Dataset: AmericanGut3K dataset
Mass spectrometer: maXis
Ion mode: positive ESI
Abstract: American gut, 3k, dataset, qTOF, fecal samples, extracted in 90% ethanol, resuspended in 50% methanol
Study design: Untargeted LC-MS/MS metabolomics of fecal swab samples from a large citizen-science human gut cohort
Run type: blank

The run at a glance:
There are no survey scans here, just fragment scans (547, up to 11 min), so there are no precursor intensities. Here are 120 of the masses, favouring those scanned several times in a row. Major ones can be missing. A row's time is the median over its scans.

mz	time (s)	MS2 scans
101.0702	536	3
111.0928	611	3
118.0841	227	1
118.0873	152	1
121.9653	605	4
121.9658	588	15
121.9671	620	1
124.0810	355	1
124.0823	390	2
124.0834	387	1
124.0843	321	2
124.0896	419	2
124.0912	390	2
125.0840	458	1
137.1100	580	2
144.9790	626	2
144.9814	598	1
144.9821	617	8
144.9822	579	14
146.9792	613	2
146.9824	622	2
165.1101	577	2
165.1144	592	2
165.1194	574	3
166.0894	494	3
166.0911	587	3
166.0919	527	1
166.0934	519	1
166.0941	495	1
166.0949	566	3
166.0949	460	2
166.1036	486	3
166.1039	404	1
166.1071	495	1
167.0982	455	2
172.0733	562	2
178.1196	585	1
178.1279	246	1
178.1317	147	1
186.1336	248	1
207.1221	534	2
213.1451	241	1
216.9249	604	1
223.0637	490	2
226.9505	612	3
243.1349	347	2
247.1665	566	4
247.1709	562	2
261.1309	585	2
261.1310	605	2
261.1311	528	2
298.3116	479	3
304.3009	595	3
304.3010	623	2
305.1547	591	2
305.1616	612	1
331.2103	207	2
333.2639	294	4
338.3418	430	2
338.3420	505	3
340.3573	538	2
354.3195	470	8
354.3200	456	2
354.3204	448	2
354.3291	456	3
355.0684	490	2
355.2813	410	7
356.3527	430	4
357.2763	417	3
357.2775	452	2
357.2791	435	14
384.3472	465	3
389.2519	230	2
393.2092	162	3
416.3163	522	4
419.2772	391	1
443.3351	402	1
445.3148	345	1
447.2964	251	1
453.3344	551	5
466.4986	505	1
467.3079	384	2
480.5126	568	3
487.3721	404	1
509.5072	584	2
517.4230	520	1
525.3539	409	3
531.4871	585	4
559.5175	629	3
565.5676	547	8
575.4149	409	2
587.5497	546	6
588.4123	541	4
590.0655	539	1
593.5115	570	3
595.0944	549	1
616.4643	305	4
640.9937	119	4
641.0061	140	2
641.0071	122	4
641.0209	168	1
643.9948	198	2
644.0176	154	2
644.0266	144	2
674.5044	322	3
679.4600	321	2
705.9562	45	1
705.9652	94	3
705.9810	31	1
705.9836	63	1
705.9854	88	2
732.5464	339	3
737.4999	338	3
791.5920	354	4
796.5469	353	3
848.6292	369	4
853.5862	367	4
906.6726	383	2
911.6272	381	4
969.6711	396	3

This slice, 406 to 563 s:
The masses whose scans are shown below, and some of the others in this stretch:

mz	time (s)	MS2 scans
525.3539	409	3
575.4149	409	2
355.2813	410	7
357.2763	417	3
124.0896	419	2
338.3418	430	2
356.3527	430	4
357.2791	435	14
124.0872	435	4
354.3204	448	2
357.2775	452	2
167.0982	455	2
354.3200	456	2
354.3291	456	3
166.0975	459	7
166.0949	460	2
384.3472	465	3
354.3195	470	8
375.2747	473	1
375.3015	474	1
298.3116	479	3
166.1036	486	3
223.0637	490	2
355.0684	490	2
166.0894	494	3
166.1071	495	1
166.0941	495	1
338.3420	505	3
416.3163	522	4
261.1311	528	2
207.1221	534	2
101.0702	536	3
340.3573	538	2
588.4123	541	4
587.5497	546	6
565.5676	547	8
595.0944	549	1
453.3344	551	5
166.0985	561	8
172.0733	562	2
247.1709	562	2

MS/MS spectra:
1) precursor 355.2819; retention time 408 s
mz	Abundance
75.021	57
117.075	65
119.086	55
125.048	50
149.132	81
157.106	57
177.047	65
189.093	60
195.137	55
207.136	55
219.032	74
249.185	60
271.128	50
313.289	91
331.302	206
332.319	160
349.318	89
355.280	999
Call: Small ions: 149.132 C11H17+, 119.086 C9H11+. Formula: undetermined. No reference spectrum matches.

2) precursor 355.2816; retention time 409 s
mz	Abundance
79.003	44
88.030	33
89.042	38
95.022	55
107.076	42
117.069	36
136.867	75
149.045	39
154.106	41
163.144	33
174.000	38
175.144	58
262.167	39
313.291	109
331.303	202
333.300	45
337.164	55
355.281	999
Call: Best ion formula, uncertain: C21H39O4+. This scan alone may not settle the call.

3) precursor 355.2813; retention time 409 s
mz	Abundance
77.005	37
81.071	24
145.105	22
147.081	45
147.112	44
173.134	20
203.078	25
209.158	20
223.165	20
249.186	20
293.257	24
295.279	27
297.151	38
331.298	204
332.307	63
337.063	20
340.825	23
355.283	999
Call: Best ion formula, uncertain: C19H40NaO4+. This ion alone may not settle the call.

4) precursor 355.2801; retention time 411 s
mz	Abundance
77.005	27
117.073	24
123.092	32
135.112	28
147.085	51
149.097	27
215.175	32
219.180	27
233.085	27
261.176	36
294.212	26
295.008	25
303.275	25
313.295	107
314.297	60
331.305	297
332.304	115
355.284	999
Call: Small ions: 149.097 C10H13O+, 135.112 C5H15N2O2+, 123.092 C7H11N2+. Formula: undetermined. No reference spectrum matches.

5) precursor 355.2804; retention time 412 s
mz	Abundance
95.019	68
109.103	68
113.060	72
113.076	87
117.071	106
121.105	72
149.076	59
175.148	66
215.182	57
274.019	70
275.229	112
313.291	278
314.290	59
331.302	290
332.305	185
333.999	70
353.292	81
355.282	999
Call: Best ion formula, uncertain: C19H40NaO4+. This ion alone may not settle the call.

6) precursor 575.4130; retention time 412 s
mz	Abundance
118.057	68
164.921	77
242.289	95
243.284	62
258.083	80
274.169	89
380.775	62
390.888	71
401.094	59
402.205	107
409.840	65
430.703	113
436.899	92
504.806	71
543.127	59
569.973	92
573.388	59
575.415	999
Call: Best ion formula, uncertain: C29H60NaO9+. This ion alone may not settle the call.

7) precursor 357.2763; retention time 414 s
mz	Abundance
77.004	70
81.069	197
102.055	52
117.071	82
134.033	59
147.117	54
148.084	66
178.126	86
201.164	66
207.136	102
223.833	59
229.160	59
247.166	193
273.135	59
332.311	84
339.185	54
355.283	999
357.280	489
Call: Best ion formula, uncertain: C24H37O2+. This scan alone may not settle the call. Some main peaks are unassigned, so the spectrum may be mixed.

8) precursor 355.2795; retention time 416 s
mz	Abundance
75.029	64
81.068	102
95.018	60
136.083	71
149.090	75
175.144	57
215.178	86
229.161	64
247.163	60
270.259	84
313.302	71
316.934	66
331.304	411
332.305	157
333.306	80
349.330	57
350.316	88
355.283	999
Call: Formula: undetermined. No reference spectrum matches.

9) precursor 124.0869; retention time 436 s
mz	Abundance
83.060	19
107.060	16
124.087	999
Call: The ion is C6H10N3+.
Assigned peaks: 83.060 = C4H7N2+ (C2H3N lost); 107.060 = C6H7N2+ (NH3 lost); 124.087 = C6H10N3+ (precursor)

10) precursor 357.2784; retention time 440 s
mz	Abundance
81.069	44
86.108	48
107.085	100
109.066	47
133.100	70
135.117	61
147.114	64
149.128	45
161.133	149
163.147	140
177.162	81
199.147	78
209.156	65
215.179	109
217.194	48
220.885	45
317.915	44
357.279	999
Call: The ion is C24H37O2+.
Assigned peaks: 81.069 = C6H9+; 107.085 = C8H11+; 109.066 = C7H9O+; 133.100 = C10H13+; 135.117 = C10H15+; 161.133 = C12H17+; 163.147 = C12H19+; 177.162 = C13H21+; 199.147 = C15H19+; 215.179 = C16H23+; 217.194 = C16H25+; 357.279 = C24H37O2+ (precursor)

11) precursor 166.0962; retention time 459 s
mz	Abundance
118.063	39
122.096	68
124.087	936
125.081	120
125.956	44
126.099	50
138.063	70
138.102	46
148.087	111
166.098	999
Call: Ion C8H12N3O+, likely [M+H]+ of C8H11N3O; structure open. Class: Organonitrogen compounds.
Assigned peaks: 124.087 = C6H10N3+ (C2H2O lost); 138.102 = C7H12N3+ (CO lost); 148.087 = C8H10N3+ (H2O lost); 166.098 = C8H12N3O+ (precursor)
Possible structures for C8H11N3O [M+H]+ (probability): N-(4,6-dimethylpyrimidin-2-yl)acetamide, CC(=O)Nc1nc(C)cc(C)n1: 5%; N-(2,5-dimethylpyrimidin-4-yl)acetamide, CC(=O)Nc1nc(C)ncc1C (in silico): 5%; something else: 90%

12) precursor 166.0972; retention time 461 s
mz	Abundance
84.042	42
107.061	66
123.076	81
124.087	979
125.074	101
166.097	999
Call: Ion C8H12N3O+, likely [M+H]+ of C8H11N3O; structure open.
Assigned peaks: 107.061 = C6H7N2+ (C2H5NO lost); 124.087 = C6H10N3+ (C2H2O lost); 166.097 = C8H12N3O+ (precursor)
Possible structures for C8H11N3O [M+H]+ (probability): CC(=O)Nc1cc(C)cc(N)n1 (in silico): 7%; CC(=O)Nc1nc(N)ccc1C (in silico): 3%; something else: 90%

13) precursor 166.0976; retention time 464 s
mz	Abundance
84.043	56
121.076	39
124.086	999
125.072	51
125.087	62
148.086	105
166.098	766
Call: Ion C8H12N3O+, likely [M+H]+ of C8H11N3O; structure open. Class: Organonitrogen compounds.
Assigned peaks: 84.043 = C4H6NO+ (C4H6N2 lost); 124.086 = C6H10N3+ (C2H2O lost); 148.086 = C8H10N3+ (H2O lost); 166.098 = C8H12N3O+ (precursor)
Possible structures for C8H11N3O [M+H]+ (probability): N-(2,5-dimethylpyrimidin-4-yl)acetamide, CC(=O)Nc1nc(C)ncc1C (in silico): 8%; N-(2,6-dimethylpyrimidin-4-yl)acetamide, CC(=O)Nc1cc(C)nc(C)n1 (in silico): 6%; N-(4,6-dimethylpyrimidin-2-yl)acetamide, CC(=O)Nc1nc(C)cc(C)n1: 6%; something else: 80%

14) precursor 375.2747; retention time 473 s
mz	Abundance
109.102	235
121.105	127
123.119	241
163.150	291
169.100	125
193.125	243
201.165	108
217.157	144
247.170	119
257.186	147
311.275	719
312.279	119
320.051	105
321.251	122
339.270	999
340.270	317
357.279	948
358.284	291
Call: Small ions: 109.102 C8H13+. Formula: undetermined. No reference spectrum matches.

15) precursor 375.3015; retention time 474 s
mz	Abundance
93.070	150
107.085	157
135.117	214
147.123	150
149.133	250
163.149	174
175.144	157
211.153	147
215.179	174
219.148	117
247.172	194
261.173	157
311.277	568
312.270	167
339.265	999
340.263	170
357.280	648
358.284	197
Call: Neutral losses: H2O + NH3 to 340.263. Small ions: 163.149 C12H19+, 149.133 C11H17+, 147.123 C5H15N4O+, 135.117 C10H15+, 107.085 C8H11+, 93.070 C7H9+. Formula: undetermined. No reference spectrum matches.

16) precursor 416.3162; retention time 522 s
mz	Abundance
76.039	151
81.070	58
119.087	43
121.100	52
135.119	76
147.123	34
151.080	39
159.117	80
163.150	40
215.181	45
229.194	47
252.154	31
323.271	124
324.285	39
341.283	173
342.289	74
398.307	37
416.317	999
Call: The ion is C26H42NO3+. Class: Steroids and steroid derivatives.
Assigned peaks: 76.039 = C2H6NO2+; 81.070 = C6H9+; 121.100 = C9H13+; 159.117 = C12H15+; 229.194 = C17H25+; 323.271 = C24H35+ (C2H7NO3 lost); 341.283 = C24H37O+ (C2H5NO2 lost); 398.307 = C26H40NO2+ (H2O lost); 416.317 = C26H42NO3+ (precursor)

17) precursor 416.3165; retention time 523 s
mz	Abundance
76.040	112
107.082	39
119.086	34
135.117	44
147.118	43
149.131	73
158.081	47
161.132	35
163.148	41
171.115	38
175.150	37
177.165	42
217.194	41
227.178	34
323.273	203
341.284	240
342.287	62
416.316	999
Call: Glycolithocholic acid, CC(CCC(=O)NCC(=O)O)C1CCC2C3CCC4CC(O)CCC4(C)C3CCC12C or a close isomer (C26H43NO4, [M+H-H2O]+). Class: Steroids and steroid derivatives.
Assigned peaks: 76.040 = C2H6NO2+; 119.086 = C9H11+; 135.117 = C10H15+; 158.081 = C7H12NO3+; 161.132 = C12H17+; 163.148 = C12H19+; 177.165 = C13H21+; 217.194 = C16H25+; 227.178 = C17H23+; 323.273 = C24H35+ (C2H7NO3 lost); 341.284 = C24H37O+ (C2H5NO2 lost); 416.316 = C26H42NO3+ (precursor)
Possible structures for C26H43NO4 [M+H-H2O]+ (probability): Glycolithocholic acid, CC(CCC(=O)NCC(=O)O)C1CCC2C3CCC4CC(O)CCC4(C)C3CCC12C: 44%; CC(CC(O)C(=O)NCC(=O)O)C1CCC2C3CCC4CCCCC4(C)C3CCC12C: 4%; something else: 52%

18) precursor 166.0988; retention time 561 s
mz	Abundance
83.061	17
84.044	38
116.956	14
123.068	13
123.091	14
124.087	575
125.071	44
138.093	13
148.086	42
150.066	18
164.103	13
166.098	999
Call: Ion C8H12N3O+, likely [M+H]+ of C8H11N3O; structure open. Class: Organonitrogen compounds.
Assigned peaks: 84.044 = C4H6NO+ (C4H6N2 lost); 124.087 = C6H10N3+ (C2H2O lost); 125.071 = C6H9N2O+ (C2H3N lost); 148.086 = C8H10N3+ (H2O lost); 166.098 = C8H12N3O+ (precursor)
Possible structures for C8H11N3O [M+H]+ (probability): N-(4,6-dimethylpyrimidin-2-yl)acetamide, CC(=O)Nc1nc(C)cc(C)n1: 5%; N-(2,5-dimethylpyrimidin-4-yl)acetamide, CC(=O)Nc1nc(C)ncc1C (in silico): 5%; something else: 90%

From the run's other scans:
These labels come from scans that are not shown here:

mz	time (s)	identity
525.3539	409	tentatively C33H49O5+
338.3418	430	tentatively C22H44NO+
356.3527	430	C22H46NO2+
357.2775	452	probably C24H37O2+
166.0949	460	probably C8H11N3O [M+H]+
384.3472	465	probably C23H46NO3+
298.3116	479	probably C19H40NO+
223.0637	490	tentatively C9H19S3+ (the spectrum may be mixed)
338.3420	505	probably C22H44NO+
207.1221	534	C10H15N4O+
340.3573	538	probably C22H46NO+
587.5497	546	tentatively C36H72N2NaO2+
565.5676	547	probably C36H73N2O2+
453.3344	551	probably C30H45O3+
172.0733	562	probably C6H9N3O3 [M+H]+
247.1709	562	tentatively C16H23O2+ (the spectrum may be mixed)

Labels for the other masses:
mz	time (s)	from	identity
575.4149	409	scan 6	tentatively C29H60NaO9+
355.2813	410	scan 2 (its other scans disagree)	tentatively C21H39O4+
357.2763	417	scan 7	tentatively C24H37O2+ (the spectrum may be mixed)
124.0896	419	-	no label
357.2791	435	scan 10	C24H37O2+
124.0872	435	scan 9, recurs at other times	C6H10N3+ (perhaps background, or a peak's tail)
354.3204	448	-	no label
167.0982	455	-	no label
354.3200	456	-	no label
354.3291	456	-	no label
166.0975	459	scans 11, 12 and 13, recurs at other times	probably C8H11N3O [M+H]+ (perhaps background, or a peak's tail)
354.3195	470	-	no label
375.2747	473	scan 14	no label
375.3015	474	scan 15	no label
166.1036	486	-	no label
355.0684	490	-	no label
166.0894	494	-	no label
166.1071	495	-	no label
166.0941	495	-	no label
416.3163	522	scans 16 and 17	Glycolithocholic acid or an isomer, C26H43NO4 [M+H-H2O]+
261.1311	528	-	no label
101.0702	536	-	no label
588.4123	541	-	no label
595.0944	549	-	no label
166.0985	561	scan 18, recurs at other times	probably C8H11N3O [M+H]+ (perhaps background, or a peak's tail)